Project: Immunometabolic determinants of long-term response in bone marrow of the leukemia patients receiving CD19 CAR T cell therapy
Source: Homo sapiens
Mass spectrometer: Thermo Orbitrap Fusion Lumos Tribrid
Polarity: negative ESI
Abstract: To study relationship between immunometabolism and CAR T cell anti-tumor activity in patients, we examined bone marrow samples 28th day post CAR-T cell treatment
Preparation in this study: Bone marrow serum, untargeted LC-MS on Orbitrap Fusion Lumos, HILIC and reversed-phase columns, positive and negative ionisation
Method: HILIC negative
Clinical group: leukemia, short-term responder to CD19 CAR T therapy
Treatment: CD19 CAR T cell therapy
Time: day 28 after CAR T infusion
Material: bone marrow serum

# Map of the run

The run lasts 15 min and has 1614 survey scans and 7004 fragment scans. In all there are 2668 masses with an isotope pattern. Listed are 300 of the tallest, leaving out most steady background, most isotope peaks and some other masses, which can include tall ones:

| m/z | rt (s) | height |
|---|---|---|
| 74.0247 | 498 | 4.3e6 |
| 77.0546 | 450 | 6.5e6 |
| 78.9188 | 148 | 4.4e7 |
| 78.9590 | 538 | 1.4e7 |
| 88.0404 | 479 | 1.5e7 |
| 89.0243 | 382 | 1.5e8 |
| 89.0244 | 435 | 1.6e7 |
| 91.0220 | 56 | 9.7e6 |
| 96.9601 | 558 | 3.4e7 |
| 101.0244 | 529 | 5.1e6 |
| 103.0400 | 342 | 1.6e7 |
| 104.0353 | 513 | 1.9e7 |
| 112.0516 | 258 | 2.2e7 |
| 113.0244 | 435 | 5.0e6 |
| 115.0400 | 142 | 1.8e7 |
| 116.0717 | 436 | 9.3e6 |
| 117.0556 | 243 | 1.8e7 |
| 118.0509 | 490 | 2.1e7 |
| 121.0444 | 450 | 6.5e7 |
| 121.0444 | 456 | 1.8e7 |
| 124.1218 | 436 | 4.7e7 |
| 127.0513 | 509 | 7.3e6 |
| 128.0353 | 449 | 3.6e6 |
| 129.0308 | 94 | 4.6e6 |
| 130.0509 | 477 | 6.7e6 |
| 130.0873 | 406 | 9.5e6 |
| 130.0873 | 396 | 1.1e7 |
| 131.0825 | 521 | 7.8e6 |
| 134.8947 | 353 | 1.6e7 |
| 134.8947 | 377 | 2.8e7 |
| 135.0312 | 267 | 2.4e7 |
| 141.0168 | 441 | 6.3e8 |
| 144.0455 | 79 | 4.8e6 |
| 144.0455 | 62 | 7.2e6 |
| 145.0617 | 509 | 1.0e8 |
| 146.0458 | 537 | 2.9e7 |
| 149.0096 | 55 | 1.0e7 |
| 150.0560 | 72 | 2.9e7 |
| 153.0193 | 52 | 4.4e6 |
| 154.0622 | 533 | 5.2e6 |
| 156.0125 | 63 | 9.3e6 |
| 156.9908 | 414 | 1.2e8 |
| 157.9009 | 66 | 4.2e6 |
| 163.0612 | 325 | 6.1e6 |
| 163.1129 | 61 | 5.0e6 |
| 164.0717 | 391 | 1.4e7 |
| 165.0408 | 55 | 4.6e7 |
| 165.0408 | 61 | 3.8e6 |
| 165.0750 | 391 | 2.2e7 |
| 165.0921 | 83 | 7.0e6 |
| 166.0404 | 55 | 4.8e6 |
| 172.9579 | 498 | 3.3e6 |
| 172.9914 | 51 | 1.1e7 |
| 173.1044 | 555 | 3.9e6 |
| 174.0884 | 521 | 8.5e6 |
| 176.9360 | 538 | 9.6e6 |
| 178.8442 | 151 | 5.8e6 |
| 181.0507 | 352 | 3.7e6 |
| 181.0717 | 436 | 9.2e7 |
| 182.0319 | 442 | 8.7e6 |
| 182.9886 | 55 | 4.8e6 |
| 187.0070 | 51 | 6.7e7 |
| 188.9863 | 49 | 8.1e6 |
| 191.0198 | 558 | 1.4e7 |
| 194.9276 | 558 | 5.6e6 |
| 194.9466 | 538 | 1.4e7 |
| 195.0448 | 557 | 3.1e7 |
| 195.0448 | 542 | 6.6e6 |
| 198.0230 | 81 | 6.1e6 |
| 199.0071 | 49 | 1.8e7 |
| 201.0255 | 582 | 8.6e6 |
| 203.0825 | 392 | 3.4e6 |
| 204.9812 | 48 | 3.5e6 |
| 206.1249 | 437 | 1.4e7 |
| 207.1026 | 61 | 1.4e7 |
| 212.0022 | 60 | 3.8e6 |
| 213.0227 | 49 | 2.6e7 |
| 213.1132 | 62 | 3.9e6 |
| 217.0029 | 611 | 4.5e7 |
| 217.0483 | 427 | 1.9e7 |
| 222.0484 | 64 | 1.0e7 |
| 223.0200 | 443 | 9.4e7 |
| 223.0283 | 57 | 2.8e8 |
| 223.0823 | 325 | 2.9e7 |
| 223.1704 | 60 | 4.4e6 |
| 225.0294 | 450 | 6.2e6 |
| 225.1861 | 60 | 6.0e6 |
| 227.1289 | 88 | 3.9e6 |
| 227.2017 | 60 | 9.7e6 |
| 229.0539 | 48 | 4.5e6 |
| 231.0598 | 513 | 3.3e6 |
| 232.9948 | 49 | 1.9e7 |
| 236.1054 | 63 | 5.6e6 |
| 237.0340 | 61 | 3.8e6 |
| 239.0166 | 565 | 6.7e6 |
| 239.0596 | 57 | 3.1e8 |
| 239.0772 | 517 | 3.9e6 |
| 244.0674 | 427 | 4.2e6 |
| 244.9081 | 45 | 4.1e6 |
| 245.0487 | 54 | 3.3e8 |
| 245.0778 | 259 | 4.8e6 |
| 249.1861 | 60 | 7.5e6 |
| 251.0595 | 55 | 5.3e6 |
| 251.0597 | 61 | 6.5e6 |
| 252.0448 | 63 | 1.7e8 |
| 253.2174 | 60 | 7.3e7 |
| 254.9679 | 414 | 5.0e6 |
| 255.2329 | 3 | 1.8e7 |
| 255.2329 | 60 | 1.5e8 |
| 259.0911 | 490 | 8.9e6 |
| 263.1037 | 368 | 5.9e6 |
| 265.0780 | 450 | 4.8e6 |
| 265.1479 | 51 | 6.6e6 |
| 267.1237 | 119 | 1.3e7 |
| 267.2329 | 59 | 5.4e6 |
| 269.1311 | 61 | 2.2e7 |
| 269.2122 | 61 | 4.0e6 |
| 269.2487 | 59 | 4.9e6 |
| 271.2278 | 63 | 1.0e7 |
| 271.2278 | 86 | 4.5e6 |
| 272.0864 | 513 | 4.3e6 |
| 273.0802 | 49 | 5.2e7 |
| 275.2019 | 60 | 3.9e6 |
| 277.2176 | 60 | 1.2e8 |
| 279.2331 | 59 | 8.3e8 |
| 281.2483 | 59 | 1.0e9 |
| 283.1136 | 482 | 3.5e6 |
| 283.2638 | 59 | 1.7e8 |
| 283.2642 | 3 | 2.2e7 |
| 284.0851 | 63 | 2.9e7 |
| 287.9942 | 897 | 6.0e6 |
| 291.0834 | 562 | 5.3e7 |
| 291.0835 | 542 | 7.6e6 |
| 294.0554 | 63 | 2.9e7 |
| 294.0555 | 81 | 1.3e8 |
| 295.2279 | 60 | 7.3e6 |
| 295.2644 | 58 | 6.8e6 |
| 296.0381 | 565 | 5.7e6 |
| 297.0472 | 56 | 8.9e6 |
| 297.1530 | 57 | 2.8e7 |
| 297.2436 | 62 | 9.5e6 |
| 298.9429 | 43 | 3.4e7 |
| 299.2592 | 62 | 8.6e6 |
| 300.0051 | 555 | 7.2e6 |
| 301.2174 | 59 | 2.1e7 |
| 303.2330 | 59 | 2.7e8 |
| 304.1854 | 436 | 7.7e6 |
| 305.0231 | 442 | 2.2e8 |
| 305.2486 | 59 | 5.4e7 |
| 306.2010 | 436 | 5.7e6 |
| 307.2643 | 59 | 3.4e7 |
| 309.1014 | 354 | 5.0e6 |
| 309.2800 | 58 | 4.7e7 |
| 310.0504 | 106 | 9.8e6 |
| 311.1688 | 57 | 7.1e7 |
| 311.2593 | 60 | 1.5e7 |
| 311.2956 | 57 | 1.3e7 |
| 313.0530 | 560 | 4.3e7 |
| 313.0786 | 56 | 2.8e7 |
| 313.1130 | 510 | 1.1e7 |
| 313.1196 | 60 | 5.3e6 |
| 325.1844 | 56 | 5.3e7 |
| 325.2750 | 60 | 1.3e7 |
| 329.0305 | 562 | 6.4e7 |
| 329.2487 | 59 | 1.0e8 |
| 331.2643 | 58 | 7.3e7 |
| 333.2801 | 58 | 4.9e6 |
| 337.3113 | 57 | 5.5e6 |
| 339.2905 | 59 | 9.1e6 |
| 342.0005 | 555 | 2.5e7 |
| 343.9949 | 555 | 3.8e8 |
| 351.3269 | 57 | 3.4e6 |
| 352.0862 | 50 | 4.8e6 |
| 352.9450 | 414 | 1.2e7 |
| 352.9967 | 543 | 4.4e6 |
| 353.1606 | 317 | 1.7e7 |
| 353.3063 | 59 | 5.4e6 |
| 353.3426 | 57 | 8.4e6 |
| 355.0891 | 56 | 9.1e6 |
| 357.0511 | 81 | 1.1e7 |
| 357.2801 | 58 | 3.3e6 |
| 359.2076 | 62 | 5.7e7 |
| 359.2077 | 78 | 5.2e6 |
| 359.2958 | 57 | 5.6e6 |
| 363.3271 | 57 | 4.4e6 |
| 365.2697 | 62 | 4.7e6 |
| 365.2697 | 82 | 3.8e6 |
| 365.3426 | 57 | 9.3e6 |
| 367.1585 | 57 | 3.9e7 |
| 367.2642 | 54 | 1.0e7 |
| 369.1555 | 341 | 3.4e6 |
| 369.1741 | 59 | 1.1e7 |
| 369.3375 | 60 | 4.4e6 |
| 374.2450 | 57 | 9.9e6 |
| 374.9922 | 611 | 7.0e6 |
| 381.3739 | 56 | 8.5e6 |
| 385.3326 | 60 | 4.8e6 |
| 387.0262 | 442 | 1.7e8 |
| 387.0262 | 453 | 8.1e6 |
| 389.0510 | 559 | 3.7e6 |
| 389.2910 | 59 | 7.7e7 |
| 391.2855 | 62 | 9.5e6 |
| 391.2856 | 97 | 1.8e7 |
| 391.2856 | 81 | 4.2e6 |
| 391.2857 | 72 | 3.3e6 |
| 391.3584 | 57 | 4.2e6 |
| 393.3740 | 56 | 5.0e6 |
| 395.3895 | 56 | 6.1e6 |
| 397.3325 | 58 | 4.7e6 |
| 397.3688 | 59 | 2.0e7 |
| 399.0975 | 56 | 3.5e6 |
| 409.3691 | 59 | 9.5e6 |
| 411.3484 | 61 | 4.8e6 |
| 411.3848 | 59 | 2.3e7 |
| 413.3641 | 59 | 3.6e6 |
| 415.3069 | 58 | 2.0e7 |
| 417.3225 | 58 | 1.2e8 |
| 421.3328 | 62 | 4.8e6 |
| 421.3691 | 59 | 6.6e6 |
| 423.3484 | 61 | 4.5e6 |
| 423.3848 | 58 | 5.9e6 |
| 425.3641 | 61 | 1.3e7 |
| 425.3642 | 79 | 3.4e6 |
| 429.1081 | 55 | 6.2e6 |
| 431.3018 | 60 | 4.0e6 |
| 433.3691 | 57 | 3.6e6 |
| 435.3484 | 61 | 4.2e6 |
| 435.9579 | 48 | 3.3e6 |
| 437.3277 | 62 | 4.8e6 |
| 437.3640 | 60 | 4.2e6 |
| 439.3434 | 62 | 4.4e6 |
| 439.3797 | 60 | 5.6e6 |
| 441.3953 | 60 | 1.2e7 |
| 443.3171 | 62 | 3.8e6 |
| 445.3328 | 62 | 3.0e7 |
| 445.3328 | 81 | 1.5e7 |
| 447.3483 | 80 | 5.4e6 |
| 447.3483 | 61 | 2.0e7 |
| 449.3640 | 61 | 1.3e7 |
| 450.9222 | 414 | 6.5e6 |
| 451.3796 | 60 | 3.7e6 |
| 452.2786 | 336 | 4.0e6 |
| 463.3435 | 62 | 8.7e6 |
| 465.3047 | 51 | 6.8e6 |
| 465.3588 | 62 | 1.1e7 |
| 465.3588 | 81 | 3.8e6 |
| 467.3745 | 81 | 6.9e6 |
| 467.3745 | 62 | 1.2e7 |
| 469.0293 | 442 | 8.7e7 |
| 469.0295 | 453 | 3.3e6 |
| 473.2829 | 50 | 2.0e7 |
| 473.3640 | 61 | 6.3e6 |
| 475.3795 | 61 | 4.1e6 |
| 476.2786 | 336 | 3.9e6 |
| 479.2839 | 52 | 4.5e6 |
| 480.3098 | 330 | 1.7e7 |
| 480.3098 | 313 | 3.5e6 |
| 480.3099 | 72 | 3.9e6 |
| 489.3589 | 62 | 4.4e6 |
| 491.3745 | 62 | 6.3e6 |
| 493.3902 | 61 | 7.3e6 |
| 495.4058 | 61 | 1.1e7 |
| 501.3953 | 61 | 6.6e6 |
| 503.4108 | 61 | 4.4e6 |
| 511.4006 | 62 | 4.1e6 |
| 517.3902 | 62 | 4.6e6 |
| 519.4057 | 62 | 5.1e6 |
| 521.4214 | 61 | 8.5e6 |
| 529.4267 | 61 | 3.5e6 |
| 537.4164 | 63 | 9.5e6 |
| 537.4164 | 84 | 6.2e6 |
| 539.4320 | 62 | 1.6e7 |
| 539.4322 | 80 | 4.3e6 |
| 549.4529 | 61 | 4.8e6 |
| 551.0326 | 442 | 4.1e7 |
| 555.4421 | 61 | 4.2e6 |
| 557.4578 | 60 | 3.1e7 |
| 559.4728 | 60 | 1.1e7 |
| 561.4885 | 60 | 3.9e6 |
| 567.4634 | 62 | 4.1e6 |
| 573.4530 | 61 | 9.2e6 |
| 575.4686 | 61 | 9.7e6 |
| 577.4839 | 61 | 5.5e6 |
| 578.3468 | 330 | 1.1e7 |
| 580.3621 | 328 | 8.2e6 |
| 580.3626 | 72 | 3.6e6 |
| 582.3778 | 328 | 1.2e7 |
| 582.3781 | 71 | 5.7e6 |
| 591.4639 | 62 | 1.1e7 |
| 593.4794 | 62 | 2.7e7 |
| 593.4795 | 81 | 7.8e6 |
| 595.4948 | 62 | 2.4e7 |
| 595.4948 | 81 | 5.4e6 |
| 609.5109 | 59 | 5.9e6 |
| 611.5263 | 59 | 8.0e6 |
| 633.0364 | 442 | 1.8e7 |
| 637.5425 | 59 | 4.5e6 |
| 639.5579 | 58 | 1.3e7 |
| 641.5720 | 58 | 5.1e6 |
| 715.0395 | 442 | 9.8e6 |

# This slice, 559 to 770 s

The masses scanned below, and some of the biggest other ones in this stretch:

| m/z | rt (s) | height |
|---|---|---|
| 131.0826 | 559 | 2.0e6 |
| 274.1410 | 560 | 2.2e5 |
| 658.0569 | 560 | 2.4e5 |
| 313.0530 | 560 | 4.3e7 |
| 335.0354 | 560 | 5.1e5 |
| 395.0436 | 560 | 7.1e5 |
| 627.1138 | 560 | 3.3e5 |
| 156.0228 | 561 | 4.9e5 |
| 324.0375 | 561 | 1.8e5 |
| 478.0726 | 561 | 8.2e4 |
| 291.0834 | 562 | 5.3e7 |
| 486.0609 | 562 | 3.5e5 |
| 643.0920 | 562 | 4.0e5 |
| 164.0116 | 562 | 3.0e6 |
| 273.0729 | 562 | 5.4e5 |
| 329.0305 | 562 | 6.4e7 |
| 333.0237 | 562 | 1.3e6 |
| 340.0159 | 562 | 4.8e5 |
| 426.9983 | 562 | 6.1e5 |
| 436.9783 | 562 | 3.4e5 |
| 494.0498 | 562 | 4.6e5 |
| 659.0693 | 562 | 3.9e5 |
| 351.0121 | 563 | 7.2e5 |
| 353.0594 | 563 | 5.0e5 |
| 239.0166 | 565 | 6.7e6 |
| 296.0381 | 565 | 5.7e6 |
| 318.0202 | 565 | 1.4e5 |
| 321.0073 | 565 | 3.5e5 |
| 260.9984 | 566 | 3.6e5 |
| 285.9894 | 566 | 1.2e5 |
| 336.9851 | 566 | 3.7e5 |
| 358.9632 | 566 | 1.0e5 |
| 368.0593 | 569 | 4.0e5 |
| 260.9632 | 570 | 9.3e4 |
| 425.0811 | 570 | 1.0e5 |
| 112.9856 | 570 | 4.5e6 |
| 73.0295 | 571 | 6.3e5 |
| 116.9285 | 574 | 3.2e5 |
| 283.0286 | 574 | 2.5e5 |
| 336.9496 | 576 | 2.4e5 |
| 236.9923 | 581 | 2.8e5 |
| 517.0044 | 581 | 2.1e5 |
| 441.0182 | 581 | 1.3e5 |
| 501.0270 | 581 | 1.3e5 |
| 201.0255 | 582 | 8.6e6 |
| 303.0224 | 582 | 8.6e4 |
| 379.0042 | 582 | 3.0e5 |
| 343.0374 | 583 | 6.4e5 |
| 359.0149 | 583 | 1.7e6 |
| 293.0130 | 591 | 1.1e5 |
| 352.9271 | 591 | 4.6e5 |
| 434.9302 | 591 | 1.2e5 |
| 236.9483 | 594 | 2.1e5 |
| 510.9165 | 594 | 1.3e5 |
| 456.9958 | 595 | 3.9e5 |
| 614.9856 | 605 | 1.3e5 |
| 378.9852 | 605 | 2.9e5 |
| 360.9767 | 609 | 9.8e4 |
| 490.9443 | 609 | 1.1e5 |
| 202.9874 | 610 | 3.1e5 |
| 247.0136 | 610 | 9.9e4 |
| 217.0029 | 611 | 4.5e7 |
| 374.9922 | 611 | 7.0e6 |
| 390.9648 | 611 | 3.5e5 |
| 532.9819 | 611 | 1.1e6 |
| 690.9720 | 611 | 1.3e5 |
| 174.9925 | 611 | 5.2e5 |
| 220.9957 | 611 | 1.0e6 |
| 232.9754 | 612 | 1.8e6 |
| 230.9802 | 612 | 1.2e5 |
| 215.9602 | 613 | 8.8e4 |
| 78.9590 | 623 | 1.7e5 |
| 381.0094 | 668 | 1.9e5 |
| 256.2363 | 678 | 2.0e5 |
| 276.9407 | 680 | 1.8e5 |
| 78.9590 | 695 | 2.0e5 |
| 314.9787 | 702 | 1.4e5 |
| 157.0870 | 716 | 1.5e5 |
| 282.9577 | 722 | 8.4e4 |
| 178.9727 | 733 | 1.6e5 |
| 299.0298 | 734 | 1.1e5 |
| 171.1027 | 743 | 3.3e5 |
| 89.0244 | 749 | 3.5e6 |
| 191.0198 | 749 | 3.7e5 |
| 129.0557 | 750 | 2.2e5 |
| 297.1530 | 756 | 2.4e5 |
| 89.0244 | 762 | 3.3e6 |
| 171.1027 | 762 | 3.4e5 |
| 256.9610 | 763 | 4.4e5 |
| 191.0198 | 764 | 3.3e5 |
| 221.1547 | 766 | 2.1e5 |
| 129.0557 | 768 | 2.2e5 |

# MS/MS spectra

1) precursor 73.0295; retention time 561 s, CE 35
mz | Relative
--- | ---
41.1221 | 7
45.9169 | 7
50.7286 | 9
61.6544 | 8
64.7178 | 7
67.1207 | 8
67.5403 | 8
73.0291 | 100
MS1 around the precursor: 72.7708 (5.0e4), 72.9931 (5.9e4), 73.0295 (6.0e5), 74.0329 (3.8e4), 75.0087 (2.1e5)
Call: Ion formula C3H5O2-; adduct and structure open. A better scan would help confirm this.

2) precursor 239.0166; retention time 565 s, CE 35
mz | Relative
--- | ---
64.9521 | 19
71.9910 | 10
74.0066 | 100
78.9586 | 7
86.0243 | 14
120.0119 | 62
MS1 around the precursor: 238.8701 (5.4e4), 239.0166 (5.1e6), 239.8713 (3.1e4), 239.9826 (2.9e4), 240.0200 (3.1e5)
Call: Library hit: Cystine; C6H12N2O4S2; [M-H]-; NC(CSSCC(N)C(=O)O)C(=O)O. Compound class: Carboxylic acids and derivatives.
Peak assignments: m/z 64.9521 HS2-; m/z 71.9910 C2H2NS-; m/z 74.0066 C2H4NS-; m/z 86.0243 C3H4NO2-; m/z 120.0119 C3H6NO2S-

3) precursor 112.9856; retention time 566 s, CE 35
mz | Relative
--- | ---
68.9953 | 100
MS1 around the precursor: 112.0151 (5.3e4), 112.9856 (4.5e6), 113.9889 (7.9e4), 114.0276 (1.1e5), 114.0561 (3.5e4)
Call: Likely Trifluoroacetic acid, O=C(O)C(F)(F)F (C2HF3O2, [M-H]-). Confidence 0.72. Likely class: Carboxylic acids and derivatives. A better scan would help confirm this.
Peak assignments: m/z 68.9953 CF3-
Chance of each structure for C2HF3O2 [M-H]-: Trifluoroacetic acid, O=C(O)C(F)(F)F (0.72); not listed (0.28)

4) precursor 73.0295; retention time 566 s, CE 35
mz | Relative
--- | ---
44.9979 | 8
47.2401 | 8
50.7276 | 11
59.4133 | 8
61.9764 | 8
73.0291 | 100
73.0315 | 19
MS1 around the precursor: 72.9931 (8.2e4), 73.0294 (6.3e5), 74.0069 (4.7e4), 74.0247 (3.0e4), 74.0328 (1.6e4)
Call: Ion formula C3H5O2-; adduct and structure open. A better scan would help confirm this.

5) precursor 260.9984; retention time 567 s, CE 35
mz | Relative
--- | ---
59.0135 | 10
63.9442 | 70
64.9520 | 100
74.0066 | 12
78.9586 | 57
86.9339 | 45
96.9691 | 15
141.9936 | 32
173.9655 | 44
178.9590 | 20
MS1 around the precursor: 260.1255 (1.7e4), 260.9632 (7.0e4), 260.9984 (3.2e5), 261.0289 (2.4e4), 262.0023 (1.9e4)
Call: Comes out with scan 2, and together they fit one molecule, C6H12N2O4S2, as [M-H]- there and [M+Na-2H]- here. Likely Cystine, NC(CSSCC(N)C(=O)O)C(=O)O (C6H12N2O4S2, [M+Na-2H]-). Confidence 0.89. Likely class: Carboxylic acids and derivatives. This ion alone may not settle the call.
Peak assignments: m/z 59.0135 C2H3O2- acetate or sugar cross-ring ion; m/z 64.9520 HS2-; m/z 74.0066 C2H4NS-; m/z 86.9339 NaS2-; m/z 141.9936 C3H5NNaO2S-; m/z 173.9655 C3H5NNaO2S2-

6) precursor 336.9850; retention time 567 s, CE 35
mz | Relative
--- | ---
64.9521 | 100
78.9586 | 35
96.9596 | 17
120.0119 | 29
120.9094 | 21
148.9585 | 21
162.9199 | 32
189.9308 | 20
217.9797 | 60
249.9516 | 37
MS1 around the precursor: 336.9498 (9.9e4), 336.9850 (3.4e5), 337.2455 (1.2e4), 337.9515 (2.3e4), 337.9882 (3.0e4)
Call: Reads as inorganic or metal-containing ion. Confidence 0.80.

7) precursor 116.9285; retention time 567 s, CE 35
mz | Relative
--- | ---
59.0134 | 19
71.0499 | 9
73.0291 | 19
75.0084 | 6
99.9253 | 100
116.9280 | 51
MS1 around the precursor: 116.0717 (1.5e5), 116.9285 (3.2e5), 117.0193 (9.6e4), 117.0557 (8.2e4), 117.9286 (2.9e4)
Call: No formula scored well. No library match.

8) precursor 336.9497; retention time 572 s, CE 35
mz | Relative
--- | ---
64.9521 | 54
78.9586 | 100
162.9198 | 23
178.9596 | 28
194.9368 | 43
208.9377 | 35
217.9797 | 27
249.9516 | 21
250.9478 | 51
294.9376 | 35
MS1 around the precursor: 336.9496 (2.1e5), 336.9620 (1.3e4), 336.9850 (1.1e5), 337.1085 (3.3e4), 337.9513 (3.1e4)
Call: Reads as inorganic or metal-containing ion. Confidence 0.80.

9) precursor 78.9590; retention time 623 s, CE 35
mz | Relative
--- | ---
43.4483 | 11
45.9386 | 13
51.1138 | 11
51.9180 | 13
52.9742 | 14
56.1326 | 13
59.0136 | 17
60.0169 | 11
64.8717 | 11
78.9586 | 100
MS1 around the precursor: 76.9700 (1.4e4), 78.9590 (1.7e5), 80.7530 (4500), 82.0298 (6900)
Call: Ion formula O3P-; adduct and structure open. Possibly formed in the source. Some main peaks are unassigned, so the spectrum may be mixed.

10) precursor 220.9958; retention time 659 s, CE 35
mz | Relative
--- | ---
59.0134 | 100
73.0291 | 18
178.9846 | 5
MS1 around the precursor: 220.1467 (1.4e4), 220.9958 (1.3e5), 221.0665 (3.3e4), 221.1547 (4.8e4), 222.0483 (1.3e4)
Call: Small ions: 73.0291 C3H5O2-, 59.0134 C2H3O2-. No formula scored well. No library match.

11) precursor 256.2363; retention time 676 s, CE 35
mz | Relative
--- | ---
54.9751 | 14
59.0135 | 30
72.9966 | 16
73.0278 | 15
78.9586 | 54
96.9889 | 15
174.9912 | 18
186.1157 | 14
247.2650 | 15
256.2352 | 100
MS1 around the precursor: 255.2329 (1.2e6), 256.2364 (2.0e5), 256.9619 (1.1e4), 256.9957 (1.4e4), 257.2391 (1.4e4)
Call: Ion formula C16H31O2-; adduct and structure open. The selected precursor is its M+1 isotope peak.

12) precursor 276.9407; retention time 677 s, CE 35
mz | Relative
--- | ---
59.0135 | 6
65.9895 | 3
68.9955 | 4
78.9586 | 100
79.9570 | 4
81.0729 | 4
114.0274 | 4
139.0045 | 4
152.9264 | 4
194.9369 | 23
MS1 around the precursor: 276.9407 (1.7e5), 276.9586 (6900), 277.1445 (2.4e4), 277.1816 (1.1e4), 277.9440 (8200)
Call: Reads as inorganic or metal-containing ion. Confidence 0.80.

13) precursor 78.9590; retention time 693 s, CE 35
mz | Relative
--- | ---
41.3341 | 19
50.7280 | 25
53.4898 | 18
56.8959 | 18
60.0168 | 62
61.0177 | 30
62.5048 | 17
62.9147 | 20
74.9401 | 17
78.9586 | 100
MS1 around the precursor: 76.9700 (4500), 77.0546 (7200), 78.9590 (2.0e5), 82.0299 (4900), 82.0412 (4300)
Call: Reads as inorganic or metal-containing ion. Confidence 0.65.

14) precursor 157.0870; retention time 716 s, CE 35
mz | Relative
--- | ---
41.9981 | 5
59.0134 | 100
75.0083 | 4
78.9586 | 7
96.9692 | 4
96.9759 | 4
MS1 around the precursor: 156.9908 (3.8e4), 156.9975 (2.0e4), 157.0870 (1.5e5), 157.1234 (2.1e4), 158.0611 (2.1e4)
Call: Ion C8H13O3-, likely [M-H]- of C8H14O3; structure open. Confidence 0.96.
Peak assignments: m/z 59.0134 C2H3O2-; m/z 75.0083 C2H3O3-

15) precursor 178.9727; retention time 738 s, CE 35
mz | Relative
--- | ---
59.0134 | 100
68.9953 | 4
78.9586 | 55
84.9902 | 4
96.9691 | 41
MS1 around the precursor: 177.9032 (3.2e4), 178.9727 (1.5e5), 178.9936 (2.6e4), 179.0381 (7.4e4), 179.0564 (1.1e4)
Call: Probably not a sample metabolite as such: salt cluster ion, C2H5O6PNa-. Confidence 0.96. The spectrum may be mixed.

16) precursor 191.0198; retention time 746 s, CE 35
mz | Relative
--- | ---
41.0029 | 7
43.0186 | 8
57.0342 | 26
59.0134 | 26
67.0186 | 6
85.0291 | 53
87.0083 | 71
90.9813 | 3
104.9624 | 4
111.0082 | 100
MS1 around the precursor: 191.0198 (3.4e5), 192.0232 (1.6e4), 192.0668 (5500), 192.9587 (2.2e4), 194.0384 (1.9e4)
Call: Putatively Citric acid (C6H8O7, [M-H]-): O=C(O)CC(O)(CC(=O)O)C(=O)O. Compound class: Carboxylic acids and derivatives.
Peak assignments: m/z 41.0029 C2HO-; m/z 43.0186 C2H3O-; m/z 57.0342 C3H5O-; m/z 59.0134 C2H3O2- acetate or sugar cross-ring ion; m/z 67.0186 C4H3O-; m/z 85.0291 C4H5O2-; m/z 87.0083 C3H3O3-; m/z 111.0082 C5H3O3-

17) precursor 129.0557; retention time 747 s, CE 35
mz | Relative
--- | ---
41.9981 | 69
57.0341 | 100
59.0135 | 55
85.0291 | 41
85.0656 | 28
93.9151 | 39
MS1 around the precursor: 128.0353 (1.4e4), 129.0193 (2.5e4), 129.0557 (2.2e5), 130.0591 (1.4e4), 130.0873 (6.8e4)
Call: Ion formula C6H9O3-; adduct and structure open. Confidence 1.00.
Peak assignments: m/z 57.0341 C3H5O-; m/z 59.0135 C2H3O2-; m/z 85.0291 C4H5O2-; m/z 85.0656 C5H9O-

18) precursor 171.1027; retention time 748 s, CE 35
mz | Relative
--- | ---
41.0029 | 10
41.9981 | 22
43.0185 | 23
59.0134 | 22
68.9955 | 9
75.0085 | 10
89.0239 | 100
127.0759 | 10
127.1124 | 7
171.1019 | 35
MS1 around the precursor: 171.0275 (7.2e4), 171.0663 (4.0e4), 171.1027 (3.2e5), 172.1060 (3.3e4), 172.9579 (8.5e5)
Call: Ion formula C9H15O3-; adduct and structure open. Confidence 1.00.
Peak assignments: m/z 41.0029 C2HO-; m/z 43.0185 C2H3O-; m/z 59.0134 C2H3O2-; m/z 75.0085 C2H3O3-; m/z 89.0239 C3H5O3-; m/z 127.0759 C7H11O2-; m/z 127.1124 C8H15O-; m/z 171.1019 C9H15O3- (precursor)

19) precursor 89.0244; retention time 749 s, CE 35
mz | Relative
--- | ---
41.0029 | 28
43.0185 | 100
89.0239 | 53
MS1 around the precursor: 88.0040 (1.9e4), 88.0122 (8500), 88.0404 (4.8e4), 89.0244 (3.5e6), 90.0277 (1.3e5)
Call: Ion formula C3H5O3-; adduct and structure open. Possibly formed in the source. Confidence 1.00.
Peak assignments: m/z 41.0029 C2HO-; m/z 43.0185 C2H3O-; m/z 89.0239 C3H5O3- (precursor)

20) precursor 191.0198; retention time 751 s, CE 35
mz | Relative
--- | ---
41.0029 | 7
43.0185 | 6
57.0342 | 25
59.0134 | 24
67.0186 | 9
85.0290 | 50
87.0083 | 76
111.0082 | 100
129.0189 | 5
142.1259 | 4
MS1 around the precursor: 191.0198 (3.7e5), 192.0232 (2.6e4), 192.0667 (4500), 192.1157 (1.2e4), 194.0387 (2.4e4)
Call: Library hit: Citric acid; C6H8O7; [M-H]-; O=C(O)CC(O)(CC(=O)O)C(=O)O. Belongs to Organic acids and derivatives / Carboxylic acids and derivatives.
Peak assignments: m/z 41.0029 C2HO-; m/z 43.0185 C2H3O-; m/z 57.0342 C3H5O-; m/z 59.0134 C2H3O2- acetate or sugar cross-ring ion; m/z 67.0186 C4H3O-; m/z 85.0290 C4H5O2-; m/z 87.0083 C3H3O3-; m/z 111.0082 C5H3O3-; m/z 129.0189 C5H5O4-

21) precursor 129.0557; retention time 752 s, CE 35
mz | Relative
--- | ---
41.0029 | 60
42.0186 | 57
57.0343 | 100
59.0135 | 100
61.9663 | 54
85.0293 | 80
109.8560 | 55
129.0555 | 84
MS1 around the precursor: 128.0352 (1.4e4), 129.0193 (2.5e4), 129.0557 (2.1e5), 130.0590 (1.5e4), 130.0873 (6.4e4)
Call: Ion formula C6H9O3-; adduct and structure open. Confidence 1.00.
Peak assignments: m/z 41.0029 C2HO-; m/z 57.0343 C3H5O-; m/z 59.0135 C2H3O2-; m/z 85.0293 C4H5O2-; m/z 129.0555 C6H9O3- (precursor)

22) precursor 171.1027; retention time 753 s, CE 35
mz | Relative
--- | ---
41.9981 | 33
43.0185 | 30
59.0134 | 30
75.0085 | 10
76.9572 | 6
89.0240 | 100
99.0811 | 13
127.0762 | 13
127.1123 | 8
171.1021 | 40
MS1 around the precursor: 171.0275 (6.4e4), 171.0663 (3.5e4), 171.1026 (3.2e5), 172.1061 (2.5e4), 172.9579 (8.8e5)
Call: Ion formula C9H15O3-; adduct and structure open. Confidence 1.00.
Peak assignments: m/z 43.0185 C2H3O-; m/z 59.0134 C2H3O2-; m/z 75.0085 C2H3O3-; m/z 89.0240 C3H5O3-; m/z 99.0811 C6H11O-; m/z 127.0762 C7H11O2-; m/z 127.1123 C8H15O-; m/z 171.1021 C9H15O3- (precursor)

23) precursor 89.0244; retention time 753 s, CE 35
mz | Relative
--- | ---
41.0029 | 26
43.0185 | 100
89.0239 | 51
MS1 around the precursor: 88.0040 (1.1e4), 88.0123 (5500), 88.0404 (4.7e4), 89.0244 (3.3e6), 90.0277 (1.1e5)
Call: Ion formula C3H5O3-; adduct and structure open. Possibly formed in the source. Confidence 1.00.
Peak assignments: m/z 41.0029 C2HO-; m/z 43.0185 C2H3O-; m/z 89.0239 C3H5O3- (precursor)

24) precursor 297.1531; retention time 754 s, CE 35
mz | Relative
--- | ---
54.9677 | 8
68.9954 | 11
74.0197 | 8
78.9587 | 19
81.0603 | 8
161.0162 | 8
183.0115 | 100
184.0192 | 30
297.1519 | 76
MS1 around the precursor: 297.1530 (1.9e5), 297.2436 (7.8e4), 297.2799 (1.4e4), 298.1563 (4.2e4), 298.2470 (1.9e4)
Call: Ion C16H25O3S-, likely [M-H]- of C16H26O3S; structure open. Confidence 0.94. Likely class: Benzene and substituted derivatives.
Peak assignments: m/z 183.0115 C8H7O3S-; m/z 184.0192 C8H8O3S-•; m/z 297.1519 C16H25O3S- (precursor)
Chance of each structure for C16H26O3S [M-H]-: 4-decan-3-ylbenzenesulfonic acid, CCCCCCCC(CC)c1ccc(S(=O)(=O)O)cc1 (0.09); 4-decan-2-ylbenzenesulfonic acid, CCCCCCCCC(C)c1ccc(S(=O)(=O)O)cc1 (0.07); 4-decylbenzenesulfonic acid, CCCCCCCCCCc1ccc(S(=O)(=O)O)cc1 (0.05); 4-decan-5-ylbenzenesulfonic acid, CCCCCC(CCCC)c1ccc(S(=O)(=O)O)cc1 (0.04); C10-LAS, CCCCCCC(CCC)c1ccc(S(=O)(=O)O)cc1 (0.04); not listed (0.71)

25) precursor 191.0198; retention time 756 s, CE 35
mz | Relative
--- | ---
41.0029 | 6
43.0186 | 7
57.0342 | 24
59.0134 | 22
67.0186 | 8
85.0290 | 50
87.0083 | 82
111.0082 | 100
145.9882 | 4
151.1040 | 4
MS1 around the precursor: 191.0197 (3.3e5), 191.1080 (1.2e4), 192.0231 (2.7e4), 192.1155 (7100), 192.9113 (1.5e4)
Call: Citric acid, C6H8O7, [M-H]-, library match (level 2). SMILES O=C(O)CC(O)(CC(=O)O)C(=O)O. Belongs to Organic acids and derivatives > Carboxylic acids and derivatives.
Peak assignments: m/z 41.0029 C2HO-; m/z 43.0186 C2H3O-; m/z 57.0342 C3H5O-; m/z 59.0134 C2H3O2- acetate or sugar cross-ring ion; m/z 67.0186 C4H3O-; m/z 85.0290 C4H5O2-; m/z 87.0083 C3H3O3-; m/z 111.0082 C5H3O3-

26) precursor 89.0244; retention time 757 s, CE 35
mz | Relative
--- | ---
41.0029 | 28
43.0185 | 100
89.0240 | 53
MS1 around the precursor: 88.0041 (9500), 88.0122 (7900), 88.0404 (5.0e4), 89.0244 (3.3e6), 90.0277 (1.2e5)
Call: Ion formula C3H5O3-; adduct and structure open. Possibly formed in the source. Confidence 1.00.
Peak assignments: m/z 41.0029 C2HO-; m/z 43.0185 C2H3O-; m/z 89.0240 C3H5O3- (precursor)

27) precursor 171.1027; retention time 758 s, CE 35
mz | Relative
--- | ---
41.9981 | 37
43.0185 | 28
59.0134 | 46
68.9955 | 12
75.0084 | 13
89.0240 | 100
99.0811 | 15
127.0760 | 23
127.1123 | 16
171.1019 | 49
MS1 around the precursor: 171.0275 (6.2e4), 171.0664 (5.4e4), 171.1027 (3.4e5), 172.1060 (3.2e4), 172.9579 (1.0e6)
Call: Ion formula C9H15O3-; adduct and structure open. Confidence 1.00.
Peak assignments: m/z 43.0185 C2H3O-; m/z 59.0134 C2H3O2-; m/z 75.0084 C2H3O3-; m/z 89.0240 C3H5O3-; m/z 99.0811 C6H11O-; m/z 127.0760 C7H11O2-; m/z 127.1123 C8H15O-; m/z 171.1019 C9H15O3- (precursor)

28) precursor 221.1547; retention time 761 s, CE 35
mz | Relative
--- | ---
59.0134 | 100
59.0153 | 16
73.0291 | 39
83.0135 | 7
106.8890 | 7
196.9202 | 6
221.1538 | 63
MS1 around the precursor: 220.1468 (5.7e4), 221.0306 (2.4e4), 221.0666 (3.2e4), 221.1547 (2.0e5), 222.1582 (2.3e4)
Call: Ion C14H21O2-, likely [M-H]- of C14H22O2; structure open. Confidence 0.97.
Peak assignments: m/z 59.0134 C2H3O2-; m/z 73.0291 C3H5O2-; m/z 83.0135 C4H3O2-; m/z 221.1538 C14H21O2- (precursor)

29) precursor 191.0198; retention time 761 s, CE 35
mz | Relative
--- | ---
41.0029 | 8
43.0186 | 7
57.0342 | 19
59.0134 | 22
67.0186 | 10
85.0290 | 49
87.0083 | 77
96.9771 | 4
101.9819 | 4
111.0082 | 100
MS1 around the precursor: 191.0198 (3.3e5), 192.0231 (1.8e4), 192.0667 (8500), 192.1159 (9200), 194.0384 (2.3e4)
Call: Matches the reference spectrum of Citric acid. Formula C6H8O7, ion [M-H]-, structure O=C(O)CC(O)(CC(=O)O)C(=O)O. Class: Organic acids and derivatives / Carboxylic acids and derivatives.
Peak assignments: m/z 41.0029 C2HO-; m/z 43.0186 C2H3O-; m/z 57.0342 C3H5O-; m/z 59.0134 C2H3O2- acetate or sugar cross-ring ion; m/z 67.0186 C4H3O-; m/z 85.0290 C4H5O2-; m/z 87.0083 C3H3O3-; m/z 111.0082 C5H3O3-

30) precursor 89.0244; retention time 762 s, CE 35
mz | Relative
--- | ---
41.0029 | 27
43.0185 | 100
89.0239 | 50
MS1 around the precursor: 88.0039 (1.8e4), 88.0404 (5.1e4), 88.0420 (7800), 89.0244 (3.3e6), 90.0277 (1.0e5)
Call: Ion formula C3H5O3-; adduct and structure open. Possibly formed in the source. Confidence 1.00.
Peak assignments: m/z 41.0029 C2HO-; m/z 43.0185 C2H3O-; m/z 89.0239 C3H5O3- (precursor)

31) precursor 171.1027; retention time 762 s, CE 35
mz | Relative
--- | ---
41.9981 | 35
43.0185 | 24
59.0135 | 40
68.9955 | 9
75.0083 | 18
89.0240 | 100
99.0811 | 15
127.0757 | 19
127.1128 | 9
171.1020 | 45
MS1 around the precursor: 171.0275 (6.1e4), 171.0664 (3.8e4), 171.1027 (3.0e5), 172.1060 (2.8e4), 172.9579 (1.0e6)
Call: Ion formula C9H15O3-; adduct and structure open. Confidence 1.00.
Peak assignments: m/z 43.0185 C2H3O-; m/z 59.0135 C2H3O2-; m/z 75.0083 C2H3O3-; m/z 89.0240 C3H5O3-; m/z 99.0811 C6H11O-; m/z 127.0757 C7H11O2-; m/z 127.1128 C8H15O-; m/z 171.1020 C9H15O3- (precursor)

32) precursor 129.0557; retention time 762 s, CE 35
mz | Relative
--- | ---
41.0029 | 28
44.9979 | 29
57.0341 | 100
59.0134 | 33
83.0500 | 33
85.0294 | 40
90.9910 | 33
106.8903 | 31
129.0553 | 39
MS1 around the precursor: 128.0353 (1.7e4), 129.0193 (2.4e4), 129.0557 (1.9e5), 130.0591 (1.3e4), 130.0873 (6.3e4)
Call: Ion formula C6H9O3-; adduct and structure open. Confidence 0.99.
Peak assignments: m/z 41.0029 C2HO-; m/z 44.9979 CHO2-; m/z 57.0341 C3H5O-; m/z 59.0134 C2H3O2-; m/z 83.0500 C5H7O-; m/z 85.0294 C4H5O2-; m/z 129.0553 C6H9O3- (precursor)

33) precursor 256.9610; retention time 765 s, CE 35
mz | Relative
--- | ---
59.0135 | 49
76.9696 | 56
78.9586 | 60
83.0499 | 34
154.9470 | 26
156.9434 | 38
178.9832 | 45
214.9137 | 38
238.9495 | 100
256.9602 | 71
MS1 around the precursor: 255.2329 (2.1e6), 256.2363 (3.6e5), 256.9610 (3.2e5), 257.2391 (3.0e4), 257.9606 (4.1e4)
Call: Reads as inorganic or metal-containing ion. Confidence 0.80. The spectrum may be mixed.

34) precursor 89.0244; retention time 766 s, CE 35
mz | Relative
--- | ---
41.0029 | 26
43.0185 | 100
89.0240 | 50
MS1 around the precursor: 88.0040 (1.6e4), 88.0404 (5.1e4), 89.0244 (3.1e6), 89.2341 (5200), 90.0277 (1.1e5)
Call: Ion formula C3H5O3-; adduct and structure open. Possibly formed in the source. Confidence 1.00.
Peak assignments: m/z 41.0029 C2HO-; m/z 43.0185 C2H3O-; m/z 89.0240 C3H5O3- (precursor)

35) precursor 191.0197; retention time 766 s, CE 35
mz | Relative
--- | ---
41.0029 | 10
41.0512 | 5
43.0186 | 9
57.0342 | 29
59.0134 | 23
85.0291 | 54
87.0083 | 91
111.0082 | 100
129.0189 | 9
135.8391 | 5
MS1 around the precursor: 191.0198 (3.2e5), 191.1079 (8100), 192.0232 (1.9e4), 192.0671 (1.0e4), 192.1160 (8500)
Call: [M-H]- of Citric acid (C6H8O7); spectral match. O=C(O)CC(O)(CC(=O)O)C(=O)O. Compound class: Carboxylic acids and derivatives.
Peak assignments: m/z 41.0029 C2HO-; m/z 43.0186 C2H3O-; m/z 57.0342 C3H5O-; m/z 59.0134 C2H3O2- acetate or sugar cross-ring ion; m/z 85.0291 C4H5O2-; m/z 87.0083 C3H3O3-; m/z 111.0082 C5H3O3-; m/z 129.0189 C5H5O4-

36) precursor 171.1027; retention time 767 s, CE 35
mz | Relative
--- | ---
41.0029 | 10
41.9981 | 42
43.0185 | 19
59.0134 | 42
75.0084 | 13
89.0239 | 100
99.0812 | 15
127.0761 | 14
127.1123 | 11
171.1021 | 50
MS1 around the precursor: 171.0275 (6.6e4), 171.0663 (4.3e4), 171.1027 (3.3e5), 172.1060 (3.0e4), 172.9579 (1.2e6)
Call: Ion formula C9H15O3-; adduct and structure open. Confidence 1.00.
Peak assignments: m/z 41.0029 C2HO-; m/z 43.0185 C2H3O-; m/z 59.0134 C2H3O2-; m/z 75.0084 C2H3O3-; m/z 89.0239 C3H5O3-; m/z 99.0812 C6H11O-; m/z 127.0761 C7H11O2-; m/z 127.1123 C8H15O-; m/z 171.1021 C9H15O3- (precursor)

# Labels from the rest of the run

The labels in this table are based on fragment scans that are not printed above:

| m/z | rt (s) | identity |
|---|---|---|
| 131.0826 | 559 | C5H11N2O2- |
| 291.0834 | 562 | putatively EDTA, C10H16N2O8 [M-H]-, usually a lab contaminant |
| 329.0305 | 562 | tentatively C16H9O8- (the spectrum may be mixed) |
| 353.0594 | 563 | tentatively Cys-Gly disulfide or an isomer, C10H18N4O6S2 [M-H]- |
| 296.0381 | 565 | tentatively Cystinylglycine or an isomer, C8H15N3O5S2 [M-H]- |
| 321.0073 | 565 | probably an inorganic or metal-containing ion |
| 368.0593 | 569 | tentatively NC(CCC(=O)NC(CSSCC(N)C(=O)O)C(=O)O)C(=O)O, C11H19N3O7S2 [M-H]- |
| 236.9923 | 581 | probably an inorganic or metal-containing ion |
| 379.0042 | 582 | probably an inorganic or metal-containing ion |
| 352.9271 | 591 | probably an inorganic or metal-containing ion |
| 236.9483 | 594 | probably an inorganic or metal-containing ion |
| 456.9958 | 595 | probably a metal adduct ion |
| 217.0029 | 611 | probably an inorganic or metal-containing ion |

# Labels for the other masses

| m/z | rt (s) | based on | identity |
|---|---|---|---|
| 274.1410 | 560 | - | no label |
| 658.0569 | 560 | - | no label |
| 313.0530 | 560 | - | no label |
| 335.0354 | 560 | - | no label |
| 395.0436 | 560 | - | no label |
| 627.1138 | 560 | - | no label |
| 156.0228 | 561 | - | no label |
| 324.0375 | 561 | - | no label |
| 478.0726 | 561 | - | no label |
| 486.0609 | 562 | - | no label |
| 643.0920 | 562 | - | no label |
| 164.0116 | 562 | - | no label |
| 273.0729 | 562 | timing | probably [M-H-H2O]- of the molecule that gives 291.0834 (putatively EDTA), usually a lab contaminant |
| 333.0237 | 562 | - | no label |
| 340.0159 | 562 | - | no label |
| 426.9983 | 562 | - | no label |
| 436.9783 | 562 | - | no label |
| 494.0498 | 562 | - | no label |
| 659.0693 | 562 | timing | probably [2M-H]- of the molecule that gives 329.0305 (tentatively C16H10O8) |
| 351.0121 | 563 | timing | probably [M+Na-2H]- of the molecule that gives 329.0305 (tentatively C16H10O8) |
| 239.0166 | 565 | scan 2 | putatively Cystine, C6H12N2O4S2 [M-H]- |
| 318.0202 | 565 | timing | probably [M+Na-2H]- of the molecule that gives 296.0381 (tentatively Cystinylglycine or an isomer) |
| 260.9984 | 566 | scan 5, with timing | probably [M+Na-2H]- of the molecule that gives 239.0166 (putatively Cystine) |
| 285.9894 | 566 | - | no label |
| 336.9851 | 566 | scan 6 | probably an inorganic or metal-containing ion |
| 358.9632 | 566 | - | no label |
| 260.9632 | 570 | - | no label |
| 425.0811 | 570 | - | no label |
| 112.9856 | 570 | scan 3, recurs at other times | likely Trifluoroacetic acid, C2HF3O2 [M-H]-, usually a lab contaminant (perhaps background, or a peak's tail) |
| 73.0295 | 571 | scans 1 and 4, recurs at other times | probably C3H5O2- (perhaps background, or a peak's tail) |
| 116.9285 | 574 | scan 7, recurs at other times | no label (perhaps background, or a peak's tail) |
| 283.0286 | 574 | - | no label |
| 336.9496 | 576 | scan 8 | probably an inorganic or metal-containing ion |
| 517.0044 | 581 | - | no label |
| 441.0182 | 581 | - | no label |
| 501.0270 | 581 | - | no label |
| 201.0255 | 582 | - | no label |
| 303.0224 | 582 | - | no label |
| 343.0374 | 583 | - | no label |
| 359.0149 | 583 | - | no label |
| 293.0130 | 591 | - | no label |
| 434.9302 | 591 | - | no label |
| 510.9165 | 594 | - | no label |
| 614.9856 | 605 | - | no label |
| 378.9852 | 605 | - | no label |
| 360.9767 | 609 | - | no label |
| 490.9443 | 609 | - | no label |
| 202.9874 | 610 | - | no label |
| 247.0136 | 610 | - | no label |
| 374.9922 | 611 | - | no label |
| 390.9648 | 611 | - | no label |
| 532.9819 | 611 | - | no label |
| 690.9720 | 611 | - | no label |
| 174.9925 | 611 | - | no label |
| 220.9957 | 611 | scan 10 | no label |
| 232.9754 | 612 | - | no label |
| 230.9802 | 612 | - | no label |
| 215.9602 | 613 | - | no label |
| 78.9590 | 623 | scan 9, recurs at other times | probably O3P- (the spectrum may be mixed) (perhaps background, or a peak's tail) |
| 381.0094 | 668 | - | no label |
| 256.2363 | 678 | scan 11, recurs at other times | perhaps an isotope peak of C16H31O2- (perhaps background, or a peak's tail) |
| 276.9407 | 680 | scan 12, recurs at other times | probably an inorganic or metal-containing ion (perhaps background, or a peak's tail) |
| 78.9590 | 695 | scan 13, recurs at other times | probably an inorganic or metal-containing ion (perhaps background, or a peak's tail) |
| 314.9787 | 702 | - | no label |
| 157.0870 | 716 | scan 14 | probably C8H14O3 [M-H]- |
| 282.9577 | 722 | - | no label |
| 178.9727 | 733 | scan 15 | probably a salt cluster ion |
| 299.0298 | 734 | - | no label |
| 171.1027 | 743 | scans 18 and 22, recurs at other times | C9H15O3- (perhaps background, or a peak's tail) |
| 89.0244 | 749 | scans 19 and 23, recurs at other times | C3H5O3- (perhaps background, or a peak's tail) |
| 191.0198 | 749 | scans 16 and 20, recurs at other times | putatively Citric acid, C6H8O7 [M-H]- (perhaps background, or a peak's tail) |
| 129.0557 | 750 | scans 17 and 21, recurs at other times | C6H9O3- (perhaps background, or a peak's tail) |
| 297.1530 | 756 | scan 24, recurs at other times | probably C16H26O3S [M-H]- (perhaps background, or a peak's tail) |
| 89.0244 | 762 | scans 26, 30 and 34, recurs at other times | C3H5O3- (perhaps background, or a peak's tail) |
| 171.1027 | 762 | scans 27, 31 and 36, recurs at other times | C9H15O3- (perhaps background, or a peak's tail) |
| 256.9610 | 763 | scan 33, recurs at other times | probably an inorganic or metal-containing ion (perhaps background, or a peak's tail) |
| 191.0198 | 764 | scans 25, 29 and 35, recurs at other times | putatively Citric acid, C6H8O7 [M-H]- (perhaps background, or a peak's tail) |
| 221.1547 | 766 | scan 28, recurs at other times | probably C14H22O2 [M-H]- (perhaps background, or a peak's tail) |
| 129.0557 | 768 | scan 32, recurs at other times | C6H9O3- (perhaps background, or a peak's tail) |

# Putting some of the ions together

- At 562 s, 2 masses probably come from one molecule, putatively EDTA (C10H16N2O8), usually a lab contaminant: 291.0834 [M-H]- and 273.0729 [M-H-H2O]-.
- At 562 s, 3 masses probably come from one molecule, C16H10O8: 329.0305 [M-H]-, 351.0121 [M+Na-2H]- and 659.0693 [2M-H]-.
- At 565 s, 2 masses probably come from one molecule, putatively Cystine (C6H12N2O4S2): 239.0166 [M-H]- and 260.9984 [M+Na-2H]-.
- At 565 s, 2 masses probably come from one molecule, tentatively Cystinylglycine or an isomer (C8H15N3O5S2): 296.0381 [M-H]- and 318.0202 [M+Na-2H]-.